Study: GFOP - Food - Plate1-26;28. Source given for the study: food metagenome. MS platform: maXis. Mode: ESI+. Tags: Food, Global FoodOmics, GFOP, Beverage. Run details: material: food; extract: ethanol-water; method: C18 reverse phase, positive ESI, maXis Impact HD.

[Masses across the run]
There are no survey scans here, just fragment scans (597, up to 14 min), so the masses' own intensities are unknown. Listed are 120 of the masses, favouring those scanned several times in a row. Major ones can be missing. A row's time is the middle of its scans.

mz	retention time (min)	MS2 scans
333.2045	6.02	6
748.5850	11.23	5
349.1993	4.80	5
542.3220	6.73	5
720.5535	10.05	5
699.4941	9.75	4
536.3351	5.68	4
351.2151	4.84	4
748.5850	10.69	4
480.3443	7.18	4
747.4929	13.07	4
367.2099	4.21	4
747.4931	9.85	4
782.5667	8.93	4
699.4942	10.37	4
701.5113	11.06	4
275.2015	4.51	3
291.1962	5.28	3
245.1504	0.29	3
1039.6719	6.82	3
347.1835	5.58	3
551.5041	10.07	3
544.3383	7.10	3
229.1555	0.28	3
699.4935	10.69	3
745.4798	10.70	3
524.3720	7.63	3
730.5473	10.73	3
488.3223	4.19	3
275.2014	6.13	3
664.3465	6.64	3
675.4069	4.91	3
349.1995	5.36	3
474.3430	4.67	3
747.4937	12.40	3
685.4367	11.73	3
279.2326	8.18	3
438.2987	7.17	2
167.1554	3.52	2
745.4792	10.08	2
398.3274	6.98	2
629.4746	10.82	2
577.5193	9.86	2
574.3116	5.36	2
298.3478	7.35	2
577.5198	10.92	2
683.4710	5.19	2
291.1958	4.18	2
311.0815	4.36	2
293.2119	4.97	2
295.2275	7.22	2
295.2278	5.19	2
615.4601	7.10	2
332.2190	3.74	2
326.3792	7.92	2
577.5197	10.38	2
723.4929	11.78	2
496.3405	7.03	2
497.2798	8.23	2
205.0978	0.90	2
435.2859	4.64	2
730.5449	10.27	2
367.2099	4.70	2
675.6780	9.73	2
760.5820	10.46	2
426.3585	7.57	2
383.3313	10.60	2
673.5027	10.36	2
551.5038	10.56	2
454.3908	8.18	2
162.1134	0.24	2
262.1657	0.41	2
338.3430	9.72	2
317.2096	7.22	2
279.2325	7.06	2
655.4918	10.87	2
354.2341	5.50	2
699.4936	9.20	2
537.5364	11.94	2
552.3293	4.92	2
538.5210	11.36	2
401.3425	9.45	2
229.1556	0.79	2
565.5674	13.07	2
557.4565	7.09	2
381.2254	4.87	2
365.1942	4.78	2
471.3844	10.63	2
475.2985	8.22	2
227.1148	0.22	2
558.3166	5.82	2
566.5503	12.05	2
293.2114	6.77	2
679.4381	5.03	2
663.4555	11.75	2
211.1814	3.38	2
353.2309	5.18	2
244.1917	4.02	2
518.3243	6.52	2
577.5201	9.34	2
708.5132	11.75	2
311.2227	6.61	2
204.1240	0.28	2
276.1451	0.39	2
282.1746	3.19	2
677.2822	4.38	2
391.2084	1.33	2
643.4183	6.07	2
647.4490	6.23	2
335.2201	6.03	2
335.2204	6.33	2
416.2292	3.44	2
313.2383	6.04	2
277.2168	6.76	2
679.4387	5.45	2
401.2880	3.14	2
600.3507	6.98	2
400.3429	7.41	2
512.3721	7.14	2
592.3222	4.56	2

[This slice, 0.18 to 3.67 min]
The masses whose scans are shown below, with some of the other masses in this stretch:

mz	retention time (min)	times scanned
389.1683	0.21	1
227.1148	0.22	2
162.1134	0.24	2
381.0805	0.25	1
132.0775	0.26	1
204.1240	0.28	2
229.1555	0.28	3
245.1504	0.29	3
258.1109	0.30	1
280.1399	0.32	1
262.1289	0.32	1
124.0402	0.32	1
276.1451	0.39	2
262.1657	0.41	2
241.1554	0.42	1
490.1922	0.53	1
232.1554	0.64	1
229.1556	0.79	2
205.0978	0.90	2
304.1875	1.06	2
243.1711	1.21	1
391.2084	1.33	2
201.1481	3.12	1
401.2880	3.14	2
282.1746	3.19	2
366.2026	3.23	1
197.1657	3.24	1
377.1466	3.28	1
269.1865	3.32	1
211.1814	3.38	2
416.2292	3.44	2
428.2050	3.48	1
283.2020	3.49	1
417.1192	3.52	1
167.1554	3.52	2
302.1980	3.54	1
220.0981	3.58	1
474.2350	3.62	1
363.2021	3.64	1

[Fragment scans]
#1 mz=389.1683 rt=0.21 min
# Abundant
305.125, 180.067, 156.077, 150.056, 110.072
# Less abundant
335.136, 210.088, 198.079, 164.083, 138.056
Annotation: Likely formula C15H24N4O8 ([M+H]+, ion C15H25N4O8+). Likely class: Peptidomimetics.
Ranked candidates for C15H24N4O8 [M+H]+:
- O=C(CCNCC(=O)C(O)C(O)C(O)CO)NC(Cc1cnc[nH]1)C(=O)O (in silico) (17%)
- O=C(CCNCC1(O)OC(CO)C(O)C1O)NC(Cc1cnc[nH]1)C(=O)O (in silico) (3%)
- something else (80%)
Peaks:
- m/z 335.136 C15H19N4O5+ loss of 3 H2O
- m/z 210.088 C9H12N3O3+
- m/z 180.067 C9H10NO3+
- m/z 164.083 C8H10N3O+
- m/z 156.077 C6H10N3O2+
- m/z 150.056 C8H8NO2+
- m/z 138.056 C7H8NO2+
- m/z 110.072 C5H8N3+

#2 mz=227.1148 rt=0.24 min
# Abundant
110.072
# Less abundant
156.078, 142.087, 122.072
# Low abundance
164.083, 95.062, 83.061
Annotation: C9H14N4O3, seen as [M+H]+. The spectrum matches Carnosine, NCCC(O)=NC(Cc1cnc[nH]1)C(=O)O (MSI level 2). Belongs to Organic acids and derivatives > Peptidomimetics.
Peaks:
- m/z 164.083 C8H10N3O+ loss of CH5NO2
- m/z 156.078 C6H10N3O2+ loss of C3H5NO
- m/z 122.072 C6H8N3+
- m/z 110.072 C5H8N3+ histidine immonium
- m/z 83.061 C4H7N2+

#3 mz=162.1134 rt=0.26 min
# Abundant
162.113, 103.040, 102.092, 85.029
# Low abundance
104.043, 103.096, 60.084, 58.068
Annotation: The ion is C7H16NO3+.
Peaks:
- m/z 162.113 precursor
- m/z 103.040 C4H7O3+ loss of C3H9N
- m/z 102.092 C5H12NO+ loss of C2H4O2
- m/z 85.029 C4H5O2+

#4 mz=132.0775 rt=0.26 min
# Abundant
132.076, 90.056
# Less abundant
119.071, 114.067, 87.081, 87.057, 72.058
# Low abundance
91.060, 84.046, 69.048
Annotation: The ion is C4H10N3O2+. Likely class: Carboxylic acids and derivatives. This scan alone may not settle the call.
Peaks:
- m/z 132.076 precursor
- m/z 114.067 C4H8N3O+ loss of H2O
- m/z 90.056 C3H8NO2+ loss of CH2N2
- m/z 87.057 C3H7N2O+ loss of CH3NO

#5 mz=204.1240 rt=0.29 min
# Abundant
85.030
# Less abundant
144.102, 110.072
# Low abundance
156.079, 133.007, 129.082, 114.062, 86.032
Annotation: The ion is C9H18NO4+.
Peaks:
- m/z 144.102 C7H14NO2+ loss of C2H4O2
- m/z 85.030 C4H5O2+

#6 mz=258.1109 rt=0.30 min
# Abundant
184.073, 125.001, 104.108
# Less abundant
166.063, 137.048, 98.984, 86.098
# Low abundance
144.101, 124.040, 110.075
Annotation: The ion is C8H21NO6P+. Likely class: Glycerophospholipids. This scan alone may not settle the call.
Peaks:
- m/z 166.063 C5H13NO3P+ loss of C3H8O3
- m/z 137.048 C7H7NO2+•
- m/z 125.001 C2H6O4P+
- m/z 124.040 C6H6NO2+
- m/z 104.108 C5H14NO+
- m/z 98.984 H4O4P+

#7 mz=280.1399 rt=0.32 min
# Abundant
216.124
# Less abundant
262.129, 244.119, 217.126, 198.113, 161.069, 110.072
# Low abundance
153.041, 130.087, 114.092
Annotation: Likely formula C11H21NO7 ([M+H]+, ion C11H22NO7+). Likely class: Carboxylic acids and derivatives.
Ranked candidates for C11H21NO7 [M+H]+:
- CC(C)C(NCC(=O)C(O)C(O)C(O)CO)C(=O)O (22%)
- N-(1-Deoxy-1-fructosyl)valine, CC(C)C(NCC1(O)OC(CO)C(O)C1O)C(=O)O (20%)
- N-(1-deoxy-fructopyranos-1-yl)-valine betaine, CC(C)C(NCC1(O)OCC(O)C(O)C1O)C(=O)O (19%)
- CC(C)C(NC(C=O)C(O)C(O)C(O)CO)C(=O)O (8%)
- something else (31%)
Peaks:
- m/z 262.129 C11H20NO6+ loss of H2O
- m/z 244.119 C11H18NO5+ loss of 2 H2O
- m/z 216.124 C10H18NO4+ loss of CH2O2 + H2O
- m/z 198.113 C10H16NO3+
- m/z 153.041 C4H9O6+
- m/z 130.087 C6H12NO2+
- m/z 114.092 C6H12NO+

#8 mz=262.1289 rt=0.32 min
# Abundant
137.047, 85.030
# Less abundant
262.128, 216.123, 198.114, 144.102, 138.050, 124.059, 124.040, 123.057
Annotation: acylcarnitine; CAR 4:1;O2; C11H19NO6; [M+H]+. Only the carbons, unsaturation and extra oxygens of the chain are known.
Peaks:
- m/z 262.128 precursor
- m/z 216.123 C10H18NO4+ loss of CH2O2
- m/z 198.114 C10H16NO3+ loss of CH2O2 + H2O
- m/z 144.102 C7H14NO2+
- m/z 124.040 C6H6NO2+

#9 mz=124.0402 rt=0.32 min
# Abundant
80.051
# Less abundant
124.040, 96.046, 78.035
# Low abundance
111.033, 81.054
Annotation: The ion is C6H6NO2+. Possibly formed in the source.
Peaks:
- m/z 124.040 precursor
- m/z 96.046 C5H6NO+ loss of CO
- m/z 80.051 C5H6N+ loss of CO2
- m/z 78.035 C5H4N+ loss of CH2O2

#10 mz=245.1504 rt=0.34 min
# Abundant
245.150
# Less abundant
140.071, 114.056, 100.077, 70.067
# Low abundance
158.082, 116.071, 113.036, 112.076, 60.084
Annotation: Likely formula C11H21N2O4 ([M]+, ion C11H21N2O4+). Likely class: Carboxylic acids and derivatives.
Ranked candidates for C11H21N2O4 [M]+:
- C[N+](C)(C)C(CO)C(=O)N1CCCC1C(=O)O (in silico) (18%)
- something else (82%)
Peaks:
- m/z 245.150 precursor
- m/z 158.082 C7H12NO3+ loss of C4H9NO
- m/z 140.071 C7H10NO2+
- m/z 116.071 C5H10NO2+
- m/z 114.056 C5H8NO2+
- m/z 113.036 C4H5N2O2+
- m/z 112.076 C6H10NO+
- m/z 100.077 C5H10NO+

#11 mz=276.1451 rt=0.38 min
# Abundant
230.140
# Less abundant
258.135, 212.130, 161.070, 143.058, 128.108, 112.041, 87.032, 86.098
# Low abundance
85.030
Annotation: The ion is C12H22NO6+. Likely class: Carboxylic acids and derivatives.
Peaks:
- m/z 258.135 C12H20NO5+ loss of H2O
- m/z 230.140 C11H20NO4+ loss of CH2O2
- m/z 212.130 C11H18NO3+ loss of CH2O2 + H2O
- m/z 128.108 C7H14NO+
- m/z 112.041 C5H6NO2+
- m/z 86.098 C5H12N+

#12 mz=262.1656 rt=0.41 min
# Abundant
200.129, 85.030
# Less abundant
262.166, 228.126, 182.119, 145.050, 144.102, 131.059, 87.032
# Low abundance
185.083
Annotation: CAR 5:0;O, C12H23NO5, [M+H]+; acylcarnitine by its class-specific fragments.
Peaks:
- m/z 262.166 precursor
- m/z 200.129 C10H18NO3+ loss of C2H6O2
- m/z 185.083 C9H13O4+
- m/z 182.119 C10H16NO2+
- m/z 145.050 C6H9O4+
- m/z 85.030 C4H5O2+

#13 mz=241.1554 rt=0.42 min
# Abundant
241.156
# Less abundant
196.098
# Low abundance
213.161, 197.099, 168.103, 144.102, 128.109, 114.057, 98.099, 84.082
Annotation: The ion is C12H21N2O3+.
Peaks:
- m/z 241.156 precursor
- m/z 213.161 C11H21N2O2+ loss of CO
- m/z 196.098 C10H14NO3+ loss of C2H7N
- m/z 168.103 C9H14NO2+ loss of C3H7NO
- m/z 144.102 C7H14NO2+ loss of C5H7NO
- m/z 84.082 C5H10N+

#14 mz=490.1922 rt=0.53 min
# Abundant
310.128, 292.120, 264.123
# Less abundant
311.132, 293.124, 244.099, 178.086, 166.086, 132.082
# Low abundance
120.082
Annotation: Likely formula C21H31NO12 ([M+H]+, ion C21H32NO12+). Likely class: Carboxylic acids and derivatives.
Ranked candidates for C21H31NO12 [M+H]+:
- O=C(O)C(Cc1ccccc1)NCC1(O)OCC(O)C(OC2OC(CO)C(O)C(O)C2O)C1O (24%)
- O=C(O)C(Cc1ccccc1)NCC1(O)OC(CO)C(OC2OC(CO)C(O)C(O)C2O)C1O (in silico) (6%)
- something else (70%)
Peaks:
- m/z 292.120 C15H18NO5+
- m/z 244.099 C14H14NO3+
- m/z 166.086 C9H12NO2+
- m/z 132.082 C9H10N+
- m/z 120.082 C8H10N+

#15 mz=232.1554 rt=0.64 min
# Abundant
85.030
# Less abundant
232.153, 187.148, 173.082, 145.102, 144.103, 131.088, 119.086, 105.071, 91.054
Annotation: acylcarnitine; CAR 4:0; C11H21NO4; [M+H]+.
Peaks:
- m/z 232.153 precursor
- m/z 173.082 C8H13O4+ loss of C3H9N
- m/z 144.103 C7H14NO2+ loss of C4H8O2
- m/z 119.086 C9H11+
- m/z 105.071 C8H9+
- m/z 91.054 C7H7+
- m/z 85.030 C4H5O2+

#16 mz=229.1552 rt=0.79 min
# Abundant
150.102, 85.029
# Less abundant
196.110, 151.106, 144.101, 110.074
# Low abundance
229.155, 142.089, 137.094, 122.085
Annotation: The ion is C11H21N2O3+. This scan alone may not settle the call.

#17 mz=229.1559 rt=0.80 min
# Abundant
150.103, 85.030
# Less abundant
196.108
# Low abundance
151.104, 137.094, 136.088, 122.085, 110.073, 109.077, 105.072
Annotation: The ion is C11H21N2O3+. This scan alone may not settle the call.

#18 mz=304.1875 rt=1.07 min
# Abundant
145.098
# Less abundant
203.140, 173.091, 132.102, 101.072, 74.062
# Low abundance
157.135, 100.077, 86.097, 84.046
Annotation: Likely formula C13H25N3O5 ([M+H]+, ion C13H26N3O5+). Likely class: Polypeptides.
Ranked candidates for C13H25N3O5 [M+H]+:
- Ala-Thr-Leu, CC(C)CC(NC(=O)C(NC(=O)C(C)N)C(C)O)C(=O)O (10%)
- Thr-Ala-Leu, CC(C)CC(NC(=O)C(C)NC(=O)C(N)C(C)O)C(=O)O (6%)
- Ala-Thr-Ile, CCC(C)C(NC(=O)C(NC(=O)C(C)N)C(C)O)C(=O)O (4%)
- something else (80%)
Peaks:
- m/z 203.140 C9H19N2O3+
- m/z 157.135 C8H17N2O+
- m/z 145.098 C6H13N2O2+
- m/z 132.102 C6H14NO2+
- m/z 101.072 C4H9N2O+
- m/z 100.077 C5H10NO+
- m/z 86.097 C5H12N+
- m/z 84.046 C4H6NO+

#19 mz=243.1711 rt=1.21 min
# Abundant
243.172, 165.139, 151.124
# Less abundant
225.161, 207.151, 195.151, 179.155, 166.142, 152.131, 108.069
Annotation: Likely formula C12H22N2O3 ([M+H]+, ion C12H23N2O3+).
Peaks:
- m/z 243.172 precursor
- m/z 225.161 C12H21N2O2+ loss of H2O
- m/z 207.151 C12H19N2O+ loss of 2 H2O
- m/z 179.155 C11H19N2+ loss of CH2O2 + H2O
- m/z 165.139 C10H17N2+ loss of C2H6O3
- m/z 151.124 C9H15N2+ loss of C3H8O3
- m/z 108.069 C6H8N2+•

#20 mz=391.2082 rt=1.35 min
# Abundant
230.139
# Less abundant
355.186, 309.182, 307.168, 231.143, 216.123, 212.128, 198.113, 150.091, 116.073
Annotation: Likely formula C17H30N2O8 ([M+H]+, ion C17H31N2O8+). Likely class: Carboxylic acids and derivatives.
Ranked candidates for C17H30N2O8 [M+H]+:
- CC(C)CC(NCC(=O)C(O)C(O)C(O)CO)C(=O)N1CCCC1C(=O)O (in silico) (12%)
- CCC(C)C(NCC(=O)C(O)C(O)C(O)CO)C(=O)N1CCCC1C(=O)O (in silico) (4%)
- something else (84%)
Peaks:
- m/z 309.182 C16H25N2O4+
- m/z 307.168 C16H23N2O4+
- m/z 230.139 C11H20NO4+
- m/z 216.123 C10H18NO4+
- m/z 150.091 C9H12NO+

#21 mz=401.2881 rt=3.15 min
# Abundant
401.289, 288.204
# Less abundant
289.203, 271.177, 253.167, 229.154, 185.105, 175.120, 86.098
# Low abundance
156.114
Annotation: Likely leucylisoleucylarginine, CCC(C)C(NC(=O)C(N)CC(C)C)C(=O)NC(CCCN=C(N)N)C(=O)O or a close isomer (C18H36N6O4, [M+H]+). Likely class: Polypeptides.
Peaks:
- m/z 401.289 precursor
- m/z 289.203 C16H25N4O+
- m/z 288.204 C12H26N5O3+
- m/z 253.167 C12H21N4O2+
- m/z 175.120 C6H15N4O2+
- m/z 156.114 C7H14N3O+
- m/z 86.098 C5H12N+

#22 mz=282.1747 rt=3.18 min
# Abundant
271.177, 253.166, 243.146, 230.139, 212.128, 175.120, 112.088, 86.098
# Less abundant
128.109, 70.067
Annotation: Fragments with one fitting formula: 112.088 C5H10N3+, 86.098 C5H12N+. No confident formula. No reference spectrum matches.

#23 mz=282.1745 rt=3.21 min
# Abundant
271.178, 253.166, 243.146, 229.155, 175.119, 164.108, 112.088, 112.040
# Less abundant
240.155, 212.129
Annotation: No confident formula. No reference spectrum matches.

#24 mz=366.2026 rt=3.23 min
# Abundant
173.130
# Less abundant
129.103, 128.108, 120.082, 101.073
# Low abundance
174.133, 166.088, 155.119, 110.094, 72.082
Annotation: Tentatively Thr-Val-Phe, CC(C)C(NC(=O)C(N)C(C)O)C(=O)NC(Cc1ccccc1)C(=O)O or a related isomer (C18H27N3O5, [M+H]+). Likely class: Polypeptides.
Peaks:
- m/z 173.130 C8H17N2O2+
- m/z 166.088 C9H12NO2+
- m/z 155.119 C8H15N2O+
- m/z 129.103 C6H13N2O+
- m/z 128.108 C7H14NO+
- m/z 120.082 C8H10N+
- m/z 72.082 C4H10N+

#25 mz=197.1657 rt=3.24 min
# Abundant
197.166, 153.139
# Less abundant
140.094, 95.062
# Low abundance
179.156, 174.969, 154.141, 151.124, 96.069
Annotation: The ion is C11H21N2O+. Likely class: Azoles.
Peaks:
- m/z 197.166 precursor
- m/z 179.156 C11H19N2+ loss of H2O
- m/z 153.139 C9H17N2+ loss of C2H4O
- m/z 151.124 C9H15N2+ loss of C2H6O

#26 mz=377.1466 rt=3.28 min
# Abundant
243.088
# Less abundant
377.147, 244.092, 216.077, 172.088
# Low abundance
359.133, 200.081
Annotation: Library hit: Riboflavin; C17H20N4O6; [M+H]+; Cc1cc2nc3c(O)nc(=O)nc-3n(CC(O)C(O)C(O)CO)c2cc1C. Compound class: Organoheterocyclic compounds > Pteridines and derivatives.
Peaks:
- m/z 377.147 precursor
- m/z 172.088 C10H10N3+

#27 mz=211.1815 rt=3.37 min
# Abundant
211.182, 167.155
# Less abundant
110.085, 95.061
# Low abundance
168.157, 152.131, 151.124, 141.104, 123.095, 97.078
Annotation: The ion is C12H23N2O+.
Peaks:
- m/z 211.182 precursor
- m/z 167.155 C10H19N2+ loss of C2H4O
- m/z 151.124 C9H15N2+ loss of C3H8O
- m/z 141.104 C7H13N2O+ loss of C5H10
- m/z 95.061 C5H7N2+

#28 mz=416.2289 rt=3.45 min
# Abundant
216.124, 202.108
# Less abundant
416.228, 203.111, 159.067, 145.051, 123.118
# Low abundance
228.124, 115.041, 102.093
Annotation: Likely formula C20H33NO8 ([M+H]+, ion C20H34NO8+).
Peaks:
- m/z 416.228 precursor
- m/z 228.124 C11H18NO4+
- m/z 216.124 C10H18NO4+
- m/z 202.108 C9H16NO4+
- m/z 159.067 C7H11O4+
- m/z 145.051 C6H9O4+
- m/z 123.118 C9H15+

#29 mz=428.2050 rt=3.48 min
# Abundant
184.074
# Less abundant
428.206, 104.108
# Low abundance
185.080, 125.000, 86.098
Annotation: Likely the lipid LPC 9:1;O2 (C17H34NO9P, [M+H]+).
Peaks:
- m/z 428.206 precursor
- m/z 184.074 C5H15NO4P+
- m/z 125.000 C2H6O4P+
- m/z 104.108 C5H14NO+
- m/z 86.098 C5H12N+

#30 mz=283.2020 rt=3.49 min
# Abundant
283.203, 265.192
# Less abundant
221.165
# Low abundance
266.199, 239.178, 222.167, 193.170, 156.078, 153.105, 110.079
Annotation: Likely formula C15H26N2O3 ([M+H]+, ion C15H27N2O3+).
Ranked candidates for C15H26N2O3 [M+H]+:
- Cadiamine, OCC1CC(C2CCCC(O)=N2)CN2CCC(O)CC12 (10%)
- O=C(O)CCCC1NCC2CCC[N+]3([O-])CCCC1C23 (3%)
- something else (87%)
Peaks:
- m/z 283.203 precursor
- m/z 265.192 C15H25N2O2+ loss of H2O
- m/z 239.178 C13H23N2O2+ loss of C2H4O
- m/z 193.170 C12H21N2+ loss of C3H6O3

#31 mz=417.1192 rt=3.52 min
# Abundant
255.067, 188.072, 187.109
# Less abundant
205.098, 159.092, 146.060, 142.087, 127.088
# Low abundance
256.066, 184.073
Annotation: Neutral losses: C6H10O5 to 255.067. Fragments with one fitting formula: 127.088 C6H11N2O+. No confident formula. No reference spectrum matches.

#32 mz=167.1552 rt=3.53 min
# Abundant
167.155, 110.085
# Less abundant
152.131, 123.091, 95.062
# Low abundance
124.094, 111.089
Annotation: Fragments with one fitting formula: 95.062 C5H7N2+. Tentative formulas, best first: C10H19N2+, score 0.23. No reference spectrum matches.

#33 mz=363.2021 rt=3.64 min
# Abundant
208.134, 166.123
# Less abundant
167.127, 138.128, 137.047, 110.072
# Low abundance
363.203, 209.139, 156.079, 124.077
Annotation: Fragments with one fitting formula: 138.128 C9H16N+, 137.047 C5H5N4O+, 124.077 C7H10NO+. No confident formula. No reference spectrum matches.

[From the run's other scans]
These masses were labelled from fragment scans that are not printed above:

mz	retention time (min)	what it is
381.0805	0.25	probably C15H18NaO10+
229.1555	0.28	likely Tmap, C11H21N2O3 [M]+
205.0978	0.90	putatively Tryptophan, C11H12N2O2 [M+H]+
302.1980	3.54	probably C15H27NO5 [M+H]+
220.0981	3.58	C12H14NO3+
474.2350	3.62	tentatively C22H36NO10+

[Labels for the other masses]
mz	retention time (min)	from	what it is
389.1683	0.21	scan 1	probably C15H24N4O8 [M+H]+
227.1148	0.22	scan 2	putatively Carnosine, C9H14N4O3 [M+H]+
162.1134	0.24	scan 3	C7H16NO3+
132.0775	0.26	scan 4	probably C4H10N3O2+
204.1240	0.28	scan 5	C9H18NO4+
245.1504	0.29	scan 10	probably C11H21N2O4 [M]+
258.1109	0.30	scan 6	probably C8H21NO6P+
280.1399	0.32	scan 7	probably C11H21NO7 [M+H]+
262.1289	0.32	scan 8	CAR 4:1;O2, C11H19NO6 [M+H]+
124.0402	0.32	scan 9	probably C6H6NO2+
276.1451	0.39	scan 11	C12H22NO6+
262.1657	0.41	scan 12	CAR 5:0;O, C12H23NO5 [M+H]+
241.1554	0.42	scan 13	C12H21N2O3+
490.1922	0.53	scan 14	probably C21H31NO12 [M+H]+
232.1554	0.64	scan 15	CAR 4:0, C11H21NO4 [M+H]+
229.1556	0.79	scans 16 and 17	probably C11H21N2O3+
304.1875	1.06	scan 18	probably C13H25N3O5 [M+H]+
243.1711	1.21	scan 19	probably C12H22N2O3 [M+H]+
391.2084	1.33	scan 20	probably C17H30N2O8 [M+H]+
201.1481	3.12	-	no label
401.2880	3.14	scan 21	likely leucylisoleucylarginine or an isomer, C18H36N6O4 [M+H]+
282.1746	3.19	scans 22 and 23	no label
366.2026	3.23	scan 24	tentatively Thr-Val-Phe or an isomer, C18H27N3O5 [M+H]+
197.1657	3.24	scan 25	C11H21N2O+
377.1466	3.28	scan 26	putatively Riboflavin, C17H20N4O6 [M+H]+
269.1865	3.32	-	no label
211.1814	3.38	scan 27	C12H23N2O+
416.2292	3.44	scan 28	probably C20H33NO8 [M+H]+
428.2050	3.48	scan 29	likely LPC 9:1;O2, C17H34NO9P [M+H]+
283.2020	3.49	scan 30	probably C15H26N2O3 [M+H]+
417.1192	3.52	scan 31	no label
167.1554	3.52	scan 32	no label
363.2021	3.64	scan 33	no label